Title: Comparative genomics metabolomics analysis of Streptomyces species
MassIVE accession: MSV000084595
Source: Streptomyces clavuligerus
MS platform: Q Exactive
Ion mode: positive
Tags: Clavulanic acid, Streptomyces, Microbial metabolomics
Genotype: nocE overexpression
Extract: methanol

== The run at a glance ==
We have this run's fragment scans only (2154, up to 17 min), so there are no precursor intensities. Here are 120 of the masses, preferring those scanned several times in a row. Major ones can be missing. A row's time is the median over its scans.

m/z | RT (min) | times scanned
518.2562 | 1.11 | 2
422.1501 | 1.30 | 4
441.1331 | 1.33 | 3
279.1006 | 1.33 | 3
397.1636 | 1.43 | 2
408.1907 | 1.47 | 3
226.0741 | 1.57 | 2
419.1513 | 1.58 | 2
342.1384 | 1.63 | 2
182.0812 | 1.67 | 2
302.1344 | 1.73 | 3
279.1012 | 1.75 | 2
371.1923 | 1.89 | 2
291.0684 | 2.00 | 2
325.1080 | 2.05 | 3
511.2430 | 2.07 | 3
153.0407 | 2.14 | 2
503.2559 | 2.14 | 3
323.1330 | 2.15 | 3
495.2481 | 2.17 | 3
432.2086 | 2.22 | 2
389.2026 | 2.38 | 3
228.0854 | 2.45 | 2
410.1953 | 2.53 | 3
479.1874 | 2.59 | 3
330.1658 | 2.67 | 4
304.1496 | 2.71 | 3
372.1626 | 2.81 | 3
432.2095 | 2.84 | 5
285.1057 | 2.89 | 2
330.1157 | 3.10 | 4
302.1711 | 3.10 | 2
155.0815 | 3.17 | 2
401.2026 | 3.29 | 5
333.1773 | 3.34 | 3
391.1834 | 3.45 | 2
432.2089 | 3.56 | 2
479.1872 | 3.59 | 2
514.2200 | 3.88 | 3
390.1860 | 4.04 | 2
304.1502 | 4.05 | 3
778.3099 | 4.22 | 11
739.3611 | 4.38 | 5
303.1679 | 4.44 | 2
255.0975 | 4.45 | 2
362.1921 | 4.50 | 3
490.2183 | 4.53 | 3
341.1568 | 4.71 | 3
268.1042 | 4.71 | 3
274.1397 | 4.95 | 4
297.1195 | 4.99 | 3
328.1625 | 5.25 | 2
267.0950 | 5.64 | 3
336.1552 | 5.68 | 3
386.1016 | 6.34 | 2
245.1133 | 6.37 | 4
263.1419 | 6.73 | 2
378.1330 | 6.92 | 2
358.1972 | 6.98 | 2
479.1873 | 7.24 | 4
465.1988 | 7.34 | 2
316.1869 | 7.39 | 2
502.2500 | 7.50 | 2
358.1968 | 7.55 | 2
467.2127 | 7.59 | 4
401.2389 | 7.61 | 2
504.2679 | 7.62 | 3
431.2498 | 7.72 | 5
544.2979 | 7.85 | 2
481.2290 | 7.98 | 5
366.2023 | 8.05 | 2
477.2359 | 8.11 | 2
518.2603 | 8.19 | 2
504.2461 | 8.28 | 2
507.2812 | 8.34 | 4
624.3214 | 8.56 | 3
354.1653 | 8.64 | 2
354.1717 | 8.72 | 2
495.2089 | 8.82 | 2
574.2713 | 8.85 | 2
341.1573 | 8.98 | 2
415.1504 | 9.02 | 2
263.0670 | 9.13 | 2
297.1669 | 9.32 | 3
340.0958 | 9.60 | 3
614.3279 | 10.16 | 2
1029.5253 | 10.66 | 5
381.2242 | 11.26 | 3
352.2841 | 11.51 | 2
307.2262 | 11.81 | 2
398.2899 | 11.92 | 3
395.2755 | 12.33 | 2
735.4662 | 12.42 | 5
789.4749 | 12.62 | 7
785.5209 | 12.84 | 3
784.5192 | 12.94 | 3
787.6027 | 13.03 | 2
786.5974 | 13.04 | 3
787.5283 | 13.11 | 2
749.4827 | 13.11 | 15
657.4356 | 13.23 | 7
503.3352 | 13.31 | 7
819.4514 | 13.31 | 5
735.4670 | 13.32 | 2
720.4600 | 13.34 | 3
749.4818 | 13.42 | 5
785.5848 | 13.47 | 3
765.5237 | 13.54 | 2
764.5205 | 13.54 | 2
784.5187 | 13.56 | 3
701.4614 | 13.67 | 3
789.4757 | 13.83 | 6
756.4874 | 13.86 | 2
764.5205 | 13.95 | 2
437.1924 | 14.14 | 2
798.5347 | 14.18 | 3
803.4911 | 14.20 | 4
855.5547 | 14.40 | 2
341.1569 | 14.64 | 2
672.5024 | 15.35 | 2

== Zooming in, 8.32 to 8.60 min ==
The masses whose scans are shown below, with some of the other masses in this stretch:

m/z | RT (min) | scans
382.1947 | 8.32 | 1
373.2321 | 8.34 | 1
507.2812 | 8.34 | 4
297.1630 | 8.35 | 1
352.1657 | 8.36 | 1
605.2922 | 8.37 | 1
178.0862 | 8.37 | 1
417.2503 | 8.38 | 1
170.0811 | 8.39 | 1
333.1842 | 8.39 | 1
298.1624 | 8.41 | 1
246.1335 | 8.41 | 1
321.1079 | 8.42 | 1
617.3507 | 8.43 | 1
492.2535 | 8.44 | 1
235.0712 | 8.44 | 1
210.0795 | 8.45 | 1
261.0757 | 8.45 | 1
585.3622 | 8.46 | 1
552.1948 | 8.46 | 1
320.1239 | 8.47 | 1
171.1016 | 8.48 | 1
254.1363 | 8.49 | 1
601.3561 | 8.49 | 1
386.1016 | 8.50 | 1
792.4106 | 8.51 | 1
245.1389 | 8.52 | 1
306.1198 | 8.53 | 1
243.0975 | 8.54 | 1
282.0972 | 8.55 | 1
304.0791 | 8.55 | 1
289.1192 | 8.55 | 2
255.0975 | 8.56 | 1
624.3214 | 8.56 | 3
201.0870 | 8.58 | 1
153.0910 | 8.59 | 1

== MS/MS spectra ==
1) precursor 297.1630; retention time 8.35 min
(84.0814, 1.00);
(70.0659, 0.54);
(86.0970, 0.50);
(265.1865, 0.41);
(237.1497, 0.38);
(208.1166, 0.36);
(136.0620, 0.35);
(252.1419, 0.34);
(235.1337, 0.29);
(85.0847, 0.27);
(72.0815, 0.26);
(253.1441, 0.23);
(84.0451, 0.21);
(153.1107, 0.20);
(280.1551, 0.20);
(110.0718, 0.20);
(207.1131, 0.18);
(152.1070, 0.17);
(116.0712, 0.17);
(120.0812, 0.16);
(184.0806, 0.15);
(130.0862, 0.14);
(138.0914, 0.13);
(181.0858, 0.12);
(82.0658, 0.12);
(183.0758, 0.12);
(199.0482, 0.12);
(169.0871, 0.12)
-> Losses from the precursor: CH3NO to 252.1419. Low-mass fragments fit 152.1070 C9H14NO+, 138.0914 C8H12NO+, 130.0862 C6H12NO2+, 120.0812 C8H10N+, 116.0712 C5H10NO2+, 86.0970 C5H12N+, 84.0814 C5H10N+, 84.0451 C4H6NO+, 82.0658 C5H8N+. No formula scored well. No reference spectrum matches.

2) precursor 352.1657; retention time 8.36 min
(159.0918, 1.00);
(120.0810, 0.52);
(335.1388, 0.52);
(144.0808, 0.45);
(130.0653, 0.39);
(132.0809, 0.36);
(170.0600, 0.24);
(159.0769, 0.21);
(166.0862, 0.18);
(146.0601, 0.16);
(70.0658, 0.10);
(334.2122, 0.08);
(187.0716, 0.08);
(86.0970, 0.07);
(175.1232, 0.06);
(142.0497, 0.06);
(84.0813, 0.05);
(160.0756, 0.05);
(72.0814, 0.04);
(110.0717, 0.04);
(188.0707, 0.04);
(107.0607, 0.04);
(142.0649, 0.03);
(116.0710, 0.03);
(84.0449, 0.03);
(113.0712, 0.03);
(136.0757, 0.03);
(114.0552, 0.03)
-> [M+H]+ of C20H21N3O3. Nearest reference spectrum Trp-Phe, NC(Cc1c[nH]c2ccccc12)C(=O)NC(Cc1ccccc1)C(=O)O; the fit is partial, so an isomer is as likely. Compound class: Organic acids and derivatives / Carboxylic acids and derivatives.
Peak formulas, by exact mass:
120.0810 = C8H10N+
130.0653 = C9H8N+
132.0809 = C9H10N+
142.0649 = C10H8N+
144.0808 = C10H10N+
146.0601 = C9H8NO+
159.0918 = C10H11N2+
160.0756 = C10H10NO+
166.0862 = C9H12NO2+
170.0600 = C11H8NO+
188.0707 = C11H10NO2+
335.1388 = C20H19N2O3+ (loss of NH3)

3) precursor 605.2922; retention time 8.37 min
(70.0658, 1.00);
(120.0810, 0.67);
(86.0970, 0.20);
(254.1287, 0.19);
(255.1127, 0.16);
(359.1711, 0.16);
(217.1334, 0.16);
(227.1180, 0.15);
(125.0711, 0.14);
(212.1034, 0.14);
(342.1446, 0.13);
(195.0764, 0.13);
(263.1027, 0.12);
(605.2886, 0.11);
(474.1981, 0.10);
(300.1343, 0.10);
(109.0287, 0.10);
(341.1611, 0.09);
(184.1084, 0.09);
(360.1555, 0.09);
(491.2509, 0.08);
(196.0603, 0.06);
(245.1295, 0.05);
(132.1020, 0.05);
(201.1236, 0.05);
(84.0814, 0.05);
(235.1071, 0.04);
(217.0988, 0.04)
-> C28H41N6O9+; most likely C28H40N6O9 as [M+H]+. No structure assigned. (p = 1.00).
Peak formulas, by exact mass:
70.0658 = C4H8N+
84.0814 = C5H10N+
86.0970 = C5H12N+
109.0287 = C6H5O2+
120.0810 = C8H10N+
125.0711 = C6H9N2O+
132.1020 = C6H14NO2+
184.1084 = C8H14N3O2+
195.0764 = C9H11N2O3+
196.0603 = C9H10NO4+
201.1236 = C9H17N2O3+
212.1034 = C9H14N3O3+
217.1334 = C13H17N2O+
227.1180 = C14H15N2O+
245.1295 = C14H17N2O2+
254.1287 = C15H16N3O+
255.1127 = C15H15N2O2+
263.1027 = C13H15N2O4+
300.1343 = C16H18N3O3+
360.1555 = C18H22N3O5+
474.1981 = C22H28N5O7+
491.2509 = C24H35N4O7+
605.2886 = C28H41N6O9+ precursor

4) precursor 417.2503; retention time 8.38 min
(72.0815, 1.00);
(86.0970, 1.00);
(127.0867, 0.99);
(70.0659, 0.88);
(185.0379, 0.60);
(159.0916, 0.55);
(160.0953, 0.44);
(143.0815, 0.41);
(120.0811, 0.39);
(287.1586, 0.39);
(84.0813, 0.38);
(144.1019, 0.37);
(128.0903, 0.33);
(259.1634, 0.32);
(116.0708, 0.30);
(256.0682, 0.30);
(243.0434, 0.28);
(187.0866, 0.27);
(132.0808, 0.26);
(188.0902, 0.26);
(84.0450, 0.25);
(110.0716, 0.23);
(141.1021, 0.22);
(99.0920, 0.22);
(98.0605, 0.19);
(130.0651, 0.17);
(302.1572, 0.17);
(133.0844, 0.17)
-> Ion formula probably C22H33N4O4+. The call may need more than this one scan. (p = 0.55).
Chance of each structure for C22H32N4O4 [M+H]+:
CCC(C)C(NC(=O)C(NC(=O)C(N)Cc1c[nH]c2ccccc12)C(C)C)C(=O)O (0.20)
CC(C)CC(NC(=O)C(NC(=O)C(N)Cc1c[nH]c2ccccc12)C(C)C)C(=O)O (0.09)
something else (0.71)
Peak formulas, by exact mass:
70.0659 = C4H8N+
72.0815 = C4H10N+
84.0450 = C4H6NO+
84.0813 = C5H10N+
86.0970 = C5H12N+
98.0605 = C5H8NO+
99.0920 = C5H11N2+
110.0716 = C5H8N3+
116.0708 = C5H10NO2+
120.0811 = C8H10N+
127.0867 = C6H11N2O+
130.0651 = C9H8N+
132.0808 = C9H10N+
141.1021 = C7H13N2O+
143.0815 = C6H11N2O2+
144.1019 = C7H14NO2+
159.0916 = C10H11N2+
187.0866 = C11H11N2O+

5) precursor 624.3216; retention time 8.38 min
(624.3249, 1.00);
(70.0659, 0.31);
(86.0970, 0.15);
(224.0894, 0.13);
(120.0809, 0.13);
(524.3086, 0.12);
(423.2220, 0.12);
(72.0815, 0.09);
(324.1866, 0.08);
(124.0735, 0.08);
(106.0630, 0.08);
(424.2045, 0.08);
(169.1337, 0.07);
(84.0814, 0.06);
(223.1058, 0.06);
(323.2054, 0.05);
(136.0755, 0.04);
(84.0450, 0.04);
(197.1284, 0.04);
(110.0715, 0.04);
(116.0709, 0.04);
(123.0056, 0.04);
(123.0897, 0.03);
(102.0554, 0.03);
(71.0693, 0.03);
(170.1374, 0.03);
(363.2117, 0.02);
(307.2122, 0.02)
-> Tentatively O=C1CCC(=O)N(O)CCCCCNC(=O)CCC(=O)N(O)CCCCCOC(=O)CCC(=O)N(O)CCCCCN1 or a related isomer (C27H47N5O10, [M+Na]+). (p = 0.51).
Chance of each structure for C27H47N5O10 [M+Na]+:
O=C1CCC(=O)N(O)CCCCCNC(=O)CCC(=O)N(O)CCCCCOC(=O)CCC(=O)N(O)CCCCCN1 (0.41)
something else (0.59)
Peak formulas, by exact mass:
70.0659 = C4H8N+
72.0815 = C4H10N+
84.0450 = C4H6NO+
84.0814 = C5H10N+
86.0970 = C5H12N+
102.0554 = C4H8NO2+
106.0630 = C5H9NNa+
110.0715 = C5H8N3+
116.0709 = C5H10NO2+
120.0809 = C8H10N+
123.0056 = C4H4NaO3+
123.0897 = C5H12N2Na+
124.0735 = C5H11NNaO+
136.0755 = C8H10NO+
169.1337 = C9H17N2O+
197.1284 = C10H17N2O2+
223.1058 = C9H16N2NaO3+
224.0894 = C9H15NNaO4+
323.2054 = C14H28N4NaO3+
363.2117 = C14H32N2NaO7+
424.2045 = C15H30N5O9+
524.3086 = C25H42N5O7+
624.3249 = C27H47N5NaO10+ precursor

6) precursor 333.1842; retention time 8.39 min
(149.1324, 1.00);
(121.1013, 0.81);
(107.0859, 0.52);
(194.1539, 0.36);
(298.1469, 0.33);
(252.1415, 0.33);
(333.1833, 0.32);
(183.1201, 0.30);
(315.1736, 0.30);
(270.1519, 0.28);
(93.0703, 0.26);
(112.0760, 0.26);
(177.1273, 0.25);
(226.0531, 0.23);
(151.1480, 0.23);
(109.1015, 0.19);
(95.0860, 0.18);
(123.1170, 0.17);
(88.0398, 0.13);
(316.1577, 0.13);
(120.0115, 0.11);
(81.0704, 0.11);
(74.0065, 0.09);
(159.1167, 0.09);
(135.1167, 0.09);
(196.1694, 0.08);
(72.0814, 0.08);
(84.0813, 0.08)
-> C15H29N2O4S+; most likely C15H28N2O4S as [M+H]+. No structure assigned. (p = 0.96). Class: Carboxylic acids and derivatives.
Peak formulas, by exact mass:
72.0814 = C4H10N+
74.0065 = C2H4NS+
81.0704 = C6H9+
84.0813 = C5H10N+
88.0398 = C3H6NO2+
93.0703 = C7H9+
95.0860 = C7H11+
107.0859 = C8H11+
109.1015 = C8H13+
112.0760 = C6H10NO+
120.0115 = C3H6NO2S+
121.1013 = C9H13+
123.1170 = C9H15+
135.1167 = C10H15+
149.1324 = C11H17+
151.1480 = C11H19+
159.1167 = C12H15+
177.1273 = C12H17O+
183.1201 = C11H19S+
194.1539 = C12H20NO+
196.1694 = C12H22NO+
252.1415 = C14H22NOS+
270.1519 = C14H24NO2S+ (loss of CH5NO2)
298.1469 = C15H24NO3S+ (loss of H2O + NH3)
315.1736 = C15H27N2O3S+ (loss of H2O)
316.1577 = C15H26NO4S+ (loss of NH3)
333.1833 = C15H29N2O4S+ precursor

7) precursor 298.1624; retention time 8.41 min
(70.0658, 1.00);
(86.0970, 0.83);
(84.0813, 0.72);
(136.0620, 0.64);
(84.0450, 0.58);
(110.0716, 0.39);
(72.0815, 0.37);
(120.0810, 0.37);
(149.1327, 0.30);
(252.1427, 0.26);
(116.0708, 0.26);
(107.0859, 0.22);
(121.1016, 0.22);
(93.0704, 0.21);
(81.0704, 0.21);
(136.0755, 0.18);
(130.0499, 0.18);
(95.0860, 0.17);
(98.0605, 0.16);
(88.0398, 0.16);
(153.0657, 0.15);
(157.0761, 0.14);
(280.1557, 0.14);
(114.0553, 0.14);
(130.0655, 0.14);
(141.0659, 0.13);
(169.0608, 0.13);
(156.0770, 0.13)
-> Low-mass fragments fit 157.0761 C10H9N2+, 136.0620 C5H6N5+, 130.0655 C9H8N+, 130.0499 C5H8NO3+, 121.1016 C9H13+, 120.0810 C8H10N+, 116.0708 C5H10NO2+, 114.0553 C5H8NO2+, 110.0716 C5H8N3+, 107.0859 C8H11+, 98.0605 C5H8NO+, 95.0860 C7H11+, 93.0704 C7H9+, 88.0398 C3H6NO2+, 86.0970 C5H12N+, 84.0813 C5H10N+, 84.0450 C4H6NO+, 81.0704 C6H9+, 72.0815 C4H10N+, 70.0658 C4H8N+. No formula scored well. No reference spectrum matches.

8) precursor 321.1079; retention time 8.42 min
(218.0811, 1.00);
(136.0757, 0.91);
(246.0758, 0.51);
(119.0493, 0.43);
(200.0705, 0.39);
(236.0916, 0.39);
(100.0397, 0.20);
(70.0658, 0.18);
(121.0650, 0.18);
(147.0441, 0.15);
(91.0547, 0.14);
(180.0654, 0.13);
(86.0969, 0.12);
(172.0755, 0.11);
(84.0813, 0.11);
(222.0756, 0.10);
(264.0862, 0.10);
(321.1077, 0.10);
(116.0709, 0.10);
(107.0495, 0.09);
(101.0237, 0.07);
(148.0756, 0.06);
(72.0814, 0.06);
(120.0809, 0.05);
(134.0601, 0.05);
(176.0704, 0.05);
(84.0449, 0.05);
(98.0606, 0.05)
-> Ion C15H17N2O6+; neutral C15H16N2O6, RDBE 9; structure open.
Peak formulas, by exact mass:
70.0658 = C4H8N+
72.0814 = C4H10N+
84.0449 = C4H6NO+
84.0813 = C5H10N+
86.0969 = C5H12N+
91.0547 = C7H7+
98.0606 = C5H8NO+
100.0397 = C4H6NO2+
101.0237 = C4H5O3+
107.0495 = C7H7O+
116.0709 = C5H10NO2+
119.0493 = C8H7O+
120.0809 = C8H10N+
121.0650 = C8H9O+
134.0601 = C8H8NO+
136.0757 = C8H10NO+
147.0441 = C9H7O2+
148.0756 = C9H10NO+
172.0755 = C11H10NO+
176.0704 = C10H10NO2+
180.0654 = C9H10NO3+
200.0705 = C12H10NO2+
218.0811 = C12H12NO3+
222.0756 = C11H12NO4+ (loss of C4H5NO2)
236.0916 = C12H14NO4+ (loss of C3H3NO2)
246.0758 = C13H12NO4+ (loss of C2H5NO2)
321.1077 = C15H17N2O6+ precursor

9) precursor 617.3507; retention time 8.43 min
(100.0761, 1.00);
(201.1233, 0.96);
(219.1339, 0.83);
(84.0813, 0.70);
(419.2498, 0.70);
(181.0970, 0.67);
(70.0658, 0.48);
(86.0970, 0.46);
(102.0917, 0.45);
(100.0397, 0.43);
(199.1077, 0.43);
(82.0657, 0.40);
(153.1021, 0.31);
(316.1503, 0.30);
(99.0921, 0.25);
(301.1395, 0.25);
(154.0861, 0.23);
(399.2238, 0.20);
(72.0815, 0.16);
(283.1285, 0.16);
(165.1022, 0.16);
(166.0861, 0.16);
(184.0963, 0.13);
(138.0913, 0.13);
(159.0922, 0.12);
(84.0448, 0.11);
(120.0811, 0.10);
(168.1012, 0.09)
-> Tentatively O=C1CCC(=O)N(O)CCCCCNC(=O)CCC(=O)N(O)CCCCCN(O)C(=O)CCC(=O)N(O)CCCCCN1 or a related isomer (C27H48N6O10, [M+H]+). (p = 0.52).
Peak formulas, by exact mass:
70.0658 = C4H8N+
72.0815 = C4H10N+
82.0657 = C5H8N+
84.0448 = C4H6NO+
84.0813 = C5H10N+
86.0970 = C5H12N+
99.0921 = C5H11N2+
100.0397 = C4H6NO2+
100.0761 = C5H10NO+
102.0917 = C5H12NO+
120.0811 = C8H10N+
138.0913 = C8H12NO+
153.1021 = C8H13N2O+
154.0861 = C8H12NO2+
159.0922 = C10H11N2+
165.1022 = C9H13N2O+
166.0861 = C9H12NO2+
181.0970 = C9H13N2O2+
184.0963 = C9H14NO3+
199.1077 = C9H15N2O3+
201.1233 = C9H17N2O3+
219.1339 = C9H19N2O4+
283.1285 = C11H17N5O4+•
301.1395 = C13H21N2O6+
316.1503 = C13H22N3O6+
419.2498 = C18H35N4O7+

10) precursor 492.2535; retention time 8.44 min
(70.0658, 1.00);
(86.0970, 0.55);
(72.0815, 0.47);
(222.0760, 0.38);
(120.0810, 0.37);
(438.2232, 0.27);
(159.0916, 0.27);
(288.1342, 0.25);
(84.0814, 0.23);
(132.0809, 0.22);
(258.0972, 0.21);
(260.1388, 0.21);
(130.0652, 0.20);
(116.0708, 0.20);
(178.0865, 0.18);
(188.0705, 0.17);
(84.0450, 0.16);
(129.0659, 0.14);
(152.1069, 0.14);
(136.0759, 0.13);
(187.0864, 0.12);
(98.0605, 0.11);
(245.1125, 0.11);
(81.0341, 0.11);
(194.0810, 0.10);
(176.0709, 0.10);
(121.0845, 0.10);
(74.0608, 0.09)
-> Losses from the precursor: 3 H2O to 438.2232. Low-mass fragments fit 159.0916 C10H11N2+, 152.1069 C9H14NO+, 136.0759 C8H10NO+, 132.0809 C9H10N+, 130.0652 C9H8N+, 129.0659 C5H9N2O2+, 120.0810 C8H10N+, 116.0708 C5H10NO2+, 98.0605 C5H8NO+, 86.0970 C5H12N+, 84.0814 C5H10N+, 84.0450 C4H6NO+, 81.0341 C5H5O+, 74.0608 C3H8NO+, 72.0815 C4H10N+, 70.0658 C4H8N+. No formula scored well. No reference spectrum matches.

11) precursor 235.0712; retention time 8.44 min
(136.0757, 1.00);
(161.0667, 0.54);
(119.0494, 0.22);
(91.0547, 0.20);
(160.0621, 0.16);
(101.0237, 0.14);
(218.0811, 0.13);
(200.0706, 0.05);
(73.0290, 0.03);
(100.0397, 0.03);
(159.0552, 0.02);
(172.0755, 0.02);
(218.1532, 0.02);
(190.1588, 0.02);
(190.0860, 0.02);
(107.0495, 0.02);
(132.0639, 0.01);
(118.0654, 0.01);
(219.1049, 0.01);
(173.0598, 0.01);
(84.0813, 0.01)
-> Low-mass fragments fit 160.0621 C7H6N5+, 136.0757 C8H10NO+, 101.0237 C4H5O3+, 91.0547 C7H7+. No formula scored well. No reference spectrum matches.

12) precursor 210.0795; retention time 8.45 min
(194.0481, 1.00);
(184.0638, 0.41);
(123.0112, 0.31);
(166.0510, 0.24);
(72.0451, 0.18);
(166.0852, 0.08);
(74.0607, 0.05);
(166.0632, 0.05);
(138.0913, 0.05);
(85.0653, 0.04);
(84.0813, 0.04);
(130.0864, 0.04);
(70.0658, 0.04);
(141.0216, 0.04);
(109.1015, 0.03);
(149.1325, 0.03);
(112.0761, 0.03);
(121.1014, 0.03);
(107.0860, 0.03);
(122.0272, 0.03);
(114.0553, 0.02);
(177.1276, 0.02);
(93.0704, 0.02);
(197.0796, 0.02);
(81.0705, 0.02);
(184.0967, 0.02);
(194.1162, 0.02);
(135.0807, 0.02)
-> Tentative formulas, best first: C7H16NO4S+ 0.87. Top candidate: [M+H]+ of C7H15NO4S. If C7H16NO4S+: fragment formulas: 194.0481 C6H12NO4S+, 184.0638 C5H14NO4S+, 130.0864 C6H12NO2+, 123.0112 C3H7O3S+, 85.0653 C5H9O+, 84.0813 C5H10N+, 74.0607 C3H8NO+, 72.0451 C3H6NO+. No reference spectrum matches.

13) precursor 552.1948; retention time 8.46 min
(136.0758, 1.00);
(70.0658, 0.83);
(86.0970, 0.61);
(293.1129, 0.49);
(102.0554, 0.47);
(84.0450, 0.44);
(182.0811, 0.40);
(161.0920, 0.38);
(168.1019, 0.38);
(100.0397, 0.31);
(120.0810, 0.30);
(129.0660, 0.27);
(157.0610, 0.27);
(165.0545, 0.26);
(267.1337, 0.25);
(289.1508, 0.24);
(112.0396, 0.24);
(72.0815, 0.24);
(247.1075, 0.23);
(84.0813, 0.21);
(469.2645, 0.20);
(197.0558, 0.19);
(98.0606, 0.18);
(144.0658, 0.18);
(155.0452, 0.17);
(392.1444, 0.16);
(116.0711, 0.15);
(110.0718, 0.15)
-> Low-mass fragments fit 161.0920 C6H13N2O3+, 157.0610 C6H9N2O3+, 155.0452 C6H7N2O3+, 144.0658 C6H10NO3+, 136.0758 C8H10NO+, 129.0660 C5H9N2O2+, 120.0810 C8H10N+, 116.0711 C5H10NO2+, 112.0396 C5H6NO2+, 110.0718 C5H8N3+, 102.0554 C4H8NO2+, 100.0397 C4H6NO2+, 98.0606 C5H8NO+, 86.0970 C5H12N+, 84.0813 C5H10N+, 84.0450 C4H6NO+, 72.0815 C4H10N+, 70.0658 C4H8N+. Tentative formulas, best first: C26H31N3NaO9+ 0.18. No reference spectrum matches.

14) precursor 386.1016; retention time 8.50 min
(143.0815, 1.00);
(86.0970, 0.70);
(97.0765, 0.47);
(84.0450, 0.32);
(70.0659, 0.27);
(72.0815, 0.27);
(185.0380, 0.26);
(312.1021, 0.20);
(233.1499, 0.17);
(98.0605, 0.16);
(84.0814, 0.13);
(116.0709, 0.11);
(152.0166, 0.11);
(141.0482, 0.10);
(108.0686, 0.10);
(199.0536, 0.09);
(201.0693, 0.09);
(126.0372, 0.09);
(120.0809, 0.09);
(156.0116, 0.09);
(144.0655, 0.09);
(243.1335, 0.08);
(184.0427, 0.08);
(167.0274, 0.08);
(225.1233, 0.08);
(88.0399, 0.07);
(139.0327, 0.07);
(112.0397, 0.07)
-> C15H20N3O7S+; most likely C15H19N3O7S as [M+H]+. No structure assigned. (p = 0.93).
Chance of each structure:
COC1(NC(=O)CCCC(N)C(=O)O)C(=O)N2C3=C(COC3=O)CSC21 as [M+H]+ (0.08)
NC(CCCC(=O)NC1C(=O)N2C(C(=O)O)=C(C3CO3)CSC12)C(=O)O as [M+H]+ (0.06)
COC1(NC(=O)CCCC(N)C(=O)O)C(=O)N2C(C(=O)O)=C(CO)CSC21 as [M+H-H2O]+ (0.03)
something else (0.83)
Peak formulas, by exact mass:
70.0659 = C4H8N+
72.0815 = C4H10N+
84.0450 = C4H6NO+
84.0814 = C5H10N+
86.0970 = C5H12N+
88.0399 = C3H6NO2+
97.0765 = C5H9N2+
98.0605 = C5H8NO+
108.0686 = C6H8N2+•
112.0397 = C5H6NO2+
116.0709 = C5H10NO2+
120.0809 = C8H10N+
126.0372 = C6H8NS+
139.0327 = C6H7N2S+
141.0482 = C6H9N2S+
143.0815 = C6H11N2O2+
144.0655 = C6H10NO3+
152.0166 = C7H6NOS+
156.0116 = C6H6NO2S+
167.0274 = C7H7N2OS+
184.0427 = C8H10NO2S+
199.0536 = C8H11N2O2S+
201.0693 = C8H13N2O2S+
225.1233 = C11H17N2O3+
312.1021 = C13H18N3O4S+ (loss of C2H2O3)

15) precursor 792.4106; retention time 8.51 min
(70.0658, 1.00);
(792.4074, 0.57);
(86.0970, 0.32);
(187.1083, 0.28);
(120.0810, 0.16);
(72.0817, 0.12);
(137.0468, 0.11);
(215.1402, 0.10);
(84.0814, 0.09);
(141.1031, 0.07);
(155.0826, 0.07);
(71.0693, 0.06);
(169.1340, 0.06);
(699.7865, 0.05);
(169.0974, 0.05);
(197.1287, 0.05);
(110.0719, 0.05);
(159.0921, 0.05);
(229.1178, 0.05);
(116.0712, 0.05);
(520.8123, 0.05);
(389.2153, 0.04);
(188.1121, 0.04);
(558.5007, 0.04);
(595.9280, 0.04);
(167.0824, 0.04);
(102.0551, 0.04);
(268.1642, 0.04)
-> Low-mass fragments fit 169.1340 C9H17N2O+, 169.0974 C8H13N2O2+, 159.0921 C10H11N2+, 120.0810 C8H10N+, 110.0719 C5H8N3+, 86.0970 C5H12N+, 84.0814 C5H10N+, 70.0658 C4H8N+. No formula scored well. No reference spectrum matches.

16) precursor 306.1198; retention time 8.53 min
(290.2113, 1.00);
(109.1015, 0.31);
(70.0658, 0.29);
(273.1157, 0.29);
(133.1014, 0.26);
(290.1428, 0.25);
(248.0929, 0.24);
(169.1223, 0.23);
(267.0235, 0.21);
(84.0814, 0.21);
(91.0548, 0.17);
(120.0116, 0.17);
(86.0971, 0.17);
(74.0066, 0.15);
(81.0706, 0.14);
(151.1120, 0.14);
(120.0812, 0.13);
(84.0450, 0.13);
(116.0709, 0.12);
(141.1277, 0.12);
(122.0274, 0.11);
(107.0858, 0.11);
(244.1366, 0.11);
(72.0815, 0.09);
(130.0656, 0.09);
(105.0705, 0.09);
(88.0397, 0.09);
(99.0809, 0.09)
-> Low-mass fragments fit 169.1223 C10H17O2+, 151.1120 C10H15O+, 141.1277 C9H17O+, 133.1014 C10H13+, 130.0656 C9H8N+, 120.0812 C8H10N+, 116.0709 C5H10NO2+, 109.1015 C8H13+, 107.0858 C8H11+, 105.0705 C8H9+, 99.0809 C6H11O+, 91.0548 C7H7+, 88.0397 C3H6NO2+, 86.0971 C5H12N+, 84.0814 C5H10N+, 84.0450 C4H6NO+, 72.0815 C4H10N+, 70.0658 C4H8N+. No formula scored well. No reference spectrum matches.

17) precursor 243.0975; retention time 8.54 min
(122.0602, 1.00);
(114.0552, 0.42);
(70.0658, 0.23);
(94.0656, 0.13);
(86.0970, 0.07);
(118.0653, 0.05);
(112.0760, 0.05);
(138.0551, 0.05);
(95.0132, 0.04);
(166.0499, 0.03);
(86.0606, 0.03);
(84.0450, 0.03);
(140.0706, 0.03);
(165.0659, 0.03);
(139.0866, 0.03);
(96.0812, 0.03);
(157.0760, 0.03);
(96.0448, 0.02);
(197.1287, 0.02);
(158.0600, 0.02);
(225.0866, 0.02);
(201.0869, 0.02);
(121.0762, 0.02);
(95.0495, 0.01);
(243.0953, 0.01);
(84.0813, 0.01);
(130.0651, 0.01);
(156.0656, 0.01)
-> Ion formula C10H15N2O5+; adduct and structure open. (p = 0.99).
Peak formulas, by exact mass:
70.0658 = C4H8N+
86.0970 = C5H12N+
94.0656 = C6H8N+
112.0760 = C6H10NO+
114.0552 = C5H8NO2+
118.0653 = C8H8N+
122.0602 = C7H8NO+
138.0551 = C7H8NO2+
243.0953 = C10H15N2O5+ precursor

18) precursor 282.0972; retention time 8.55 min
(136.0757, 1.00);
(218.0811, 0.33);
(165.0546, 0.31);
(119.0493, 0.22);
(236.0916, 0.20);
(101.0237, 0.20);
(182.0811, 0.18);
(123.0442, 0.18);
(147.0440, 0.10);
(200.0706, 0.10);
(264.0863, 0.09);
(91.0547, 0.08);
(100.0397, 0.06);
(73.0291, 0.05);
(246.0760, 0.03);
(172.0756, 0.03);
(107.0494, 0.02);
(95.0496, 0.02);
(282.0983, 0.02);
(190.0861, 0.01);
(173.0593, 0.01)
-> Likely O=C(O)CCC(=O)NC(Cc1ccc(O)cc1)C(=O)O (C13H15NO6, [M+H]+). (p = 0.74). Class: Carboxylic acids and derivatives.
Chance of each structure for C13H15NO6 [M+H]+:
O=C(O)CCC(=O)NC(Cc1ccc(O)cc1)C(=O)O (0.74)
something else (0.26)
Peak formulas, by exact mass:
73.0291 = C3H5O2+
91.0547 = C7H7+ benzyl/tropylium
100.0397 = C4H6NO2+
101.0237 = C4H5O3+
119.0493 = C8H7O+
123.0442 = C7H7O2+
136.0757 = C8H10NO+ tyrosine immonium
147.0440 = C9H7O2+
165.0546 = C9H9O3+
182.0811 = C9H12NO3+
200.0706 = C12H10NO2+
218.0811 = C12H12NO3+ (loss of CH2O2 + H2O)
236.0916 = C12H14NO4+ (loss of CH2O2)
264.0863 = C13H14NO5+ (loss of H2O)
282.0983 = C13H16NO6+ precursor

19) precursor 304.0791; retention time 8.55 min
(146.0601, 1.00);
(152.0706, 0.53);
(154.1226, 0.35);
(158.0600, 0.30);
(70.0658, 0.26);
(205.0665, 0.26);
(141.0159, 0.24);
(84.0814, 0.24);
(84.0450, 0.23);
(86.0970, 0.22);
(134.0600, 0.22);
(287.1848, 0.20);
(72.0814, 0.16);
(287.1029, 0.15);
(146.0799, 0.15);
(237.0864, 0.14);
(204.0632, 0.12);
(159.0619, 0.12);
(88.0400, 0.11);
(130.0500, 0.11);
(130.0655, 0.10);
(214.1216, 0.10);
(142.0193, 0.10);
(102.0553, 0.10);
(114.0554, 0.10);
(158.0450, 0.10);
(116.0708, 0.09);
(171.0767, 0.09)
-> Elutes with scan 18, and together they fit one molecule, C13H15NO6, as [M+H]+ there and [M+Na]+ here. Likely O=C(O)CCC(=O)NC(Cc1ccc(O)cc1)C(=O)O (C13H15NO6, [M+Na]+). (p = 0.71). Class: Carboxylic acids and derivatives. This ion alone may not settle the call.
Peak formulas, by exact mass:
70.0658 = C4H8N+
72.0814 = C4H10N+
84.0450 = C4H6NO+
84.0814 = C5H10N+
86.0970 = C5H12N+
88.0400 = C3H6NO2+
102.0553 = C4H8NO2+
114.0554 = C5H8NO2+
116.0708 = C5H10NO2+
130.0500 = C5H8NO3+
130.0655 = C9H8N+
134.0600 = C8H8NO+
141.0159 = C4H6NaO4+
146.0601 = C9H8NO+
152.0706 = C8H10NO2+
158.0450 = C6H8NO4+
158.0600 = C10H8NO+
204.0632 = C9H11NNaO3+

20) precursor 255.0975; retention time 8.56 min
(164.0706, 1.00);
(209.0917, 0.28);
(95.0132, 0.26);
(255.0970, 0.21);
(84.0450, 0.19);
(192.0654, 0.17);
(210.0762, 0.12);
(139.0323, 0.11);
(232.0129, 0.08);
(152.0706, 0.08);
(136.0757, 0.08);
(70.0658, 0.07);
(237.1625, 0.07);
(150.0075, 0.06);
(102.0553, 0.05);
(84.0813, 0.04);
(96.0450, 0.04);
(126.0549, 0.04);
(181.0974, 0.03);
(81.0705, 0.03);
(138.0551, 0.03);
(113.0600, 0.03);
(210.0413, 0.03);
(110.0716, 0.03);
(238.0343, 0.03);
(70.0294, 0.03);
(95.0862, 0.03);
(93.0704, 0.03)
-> Ion formula C11H15N2O5+; adduct and structure open. (p = 0.95). Class: Carboxylic acids and derivatives.
Peak formulas, by exact mass:
70.0658 = C4H8N+
84.0450 = C4H6NO+
84.0813 = C5H10N+
95.0132 = C5H3O2+
102.0553 = C4H8NO2+
136.0757 = C8H10NO+
152.0706 = C8H10NO2+
164.0706 = C9H10NO2+ (loss of C2H5NO3)
192.0654 = C10H10NO3+ (loss of CH5NO2)
209.0917 = C10H13N2O3+ (loss of CH2O2)
210.0762 = C10H12NO4+ (loss of CH3NO)
255.0970 = C11H15N2O5+ precursor

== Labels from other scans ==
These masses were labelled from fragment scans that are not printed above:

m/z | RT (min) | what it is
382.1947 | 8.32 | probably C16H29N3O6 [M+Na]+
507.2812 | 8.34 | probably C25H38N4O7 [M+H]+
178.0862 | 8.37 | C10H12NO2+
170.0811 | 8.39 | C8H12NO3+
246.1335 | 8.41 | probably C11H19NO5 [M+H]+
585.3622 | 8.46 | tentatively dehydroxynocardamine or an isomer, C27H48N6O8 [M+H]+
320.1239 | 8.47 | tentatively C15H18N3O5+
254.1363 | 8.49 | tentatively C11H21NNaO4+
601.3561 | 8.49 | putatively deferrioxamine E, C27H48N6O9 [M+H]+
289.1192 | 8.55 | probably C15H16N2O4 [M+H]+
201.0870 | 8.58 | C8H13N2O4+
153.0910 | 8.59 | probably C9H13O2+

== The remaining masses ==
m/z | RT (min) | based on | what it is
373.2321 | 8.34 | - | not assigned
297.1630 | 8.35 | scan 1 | not assigned
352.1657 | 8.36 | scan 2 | tentatively Trp-Phe or an isomer, C20H21N3O3 [M+H]+
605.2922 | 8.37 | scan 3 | probably C28H40N6O9 [M+H]+
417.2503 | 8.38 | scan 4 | tentatively C22H33N4O4+
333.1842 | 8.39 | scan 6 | probably C15H28N2O4S [M+H]+
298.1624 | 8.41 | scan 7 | not assigned
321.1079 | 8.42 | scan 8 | C15H17N2O6+
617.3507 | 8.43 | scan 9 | tentatively O=C1CCC(=O)N(O)CCCCCNC(=O)CCC(=O)N(O)CCCCCN(O)C(=O)CCC(=O)N(O)CCCCCN1 or an isomer, C27H48N6O10 [M+H]+
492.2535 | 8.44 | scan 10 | not assigned
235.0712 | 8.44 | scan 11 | not assigned
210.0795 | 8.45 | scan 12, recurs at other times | not assigned (perhaps background, or a peak's tail)
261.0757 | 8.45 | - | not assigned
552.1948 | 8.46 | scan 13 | not assigned
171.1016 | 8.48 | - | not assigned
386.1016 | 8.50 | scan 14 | probably C15H19N3O7S [M+H]+
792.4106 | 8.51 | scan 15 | not assigned
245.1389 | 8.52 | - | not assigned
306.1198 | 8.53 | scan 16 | not assigned
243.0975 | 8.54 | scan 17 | C10H15N2O5+
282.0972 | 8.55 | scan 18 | likely O=C(O)CCC(=O)NC(Cc1ccc(O)cc1)C(=O)O, C13H15NO6 [M+H]+
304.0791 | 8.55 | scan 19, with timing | probably [M+Na]+ of the molecule that gives 282.0972 (likely O=C(O)CCC(=O)NC(Cc1ccc(O)cc1)C(=O)O)
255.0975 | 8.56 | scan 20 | C11H15N2O5+
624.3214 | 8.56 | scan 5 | tentatively O=C1CCC(=O)N(O)CCCCCNC(=O)CCC(=O)N(O)CCCCCOC(=O)CCC(=O)N(O)CCCCCN1 or an isomer, C27H47N5O10 [M+Na]+

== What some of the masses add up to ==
- At 8.55 min, 2 masses probably come from one molecule, likely O=C(O)CCC(=O)NC(Cc1ccc(O)cc1)C(=O)O (C13H15NO6): 282.0972 [M+H]+ and 304.0791 [M+Na]+.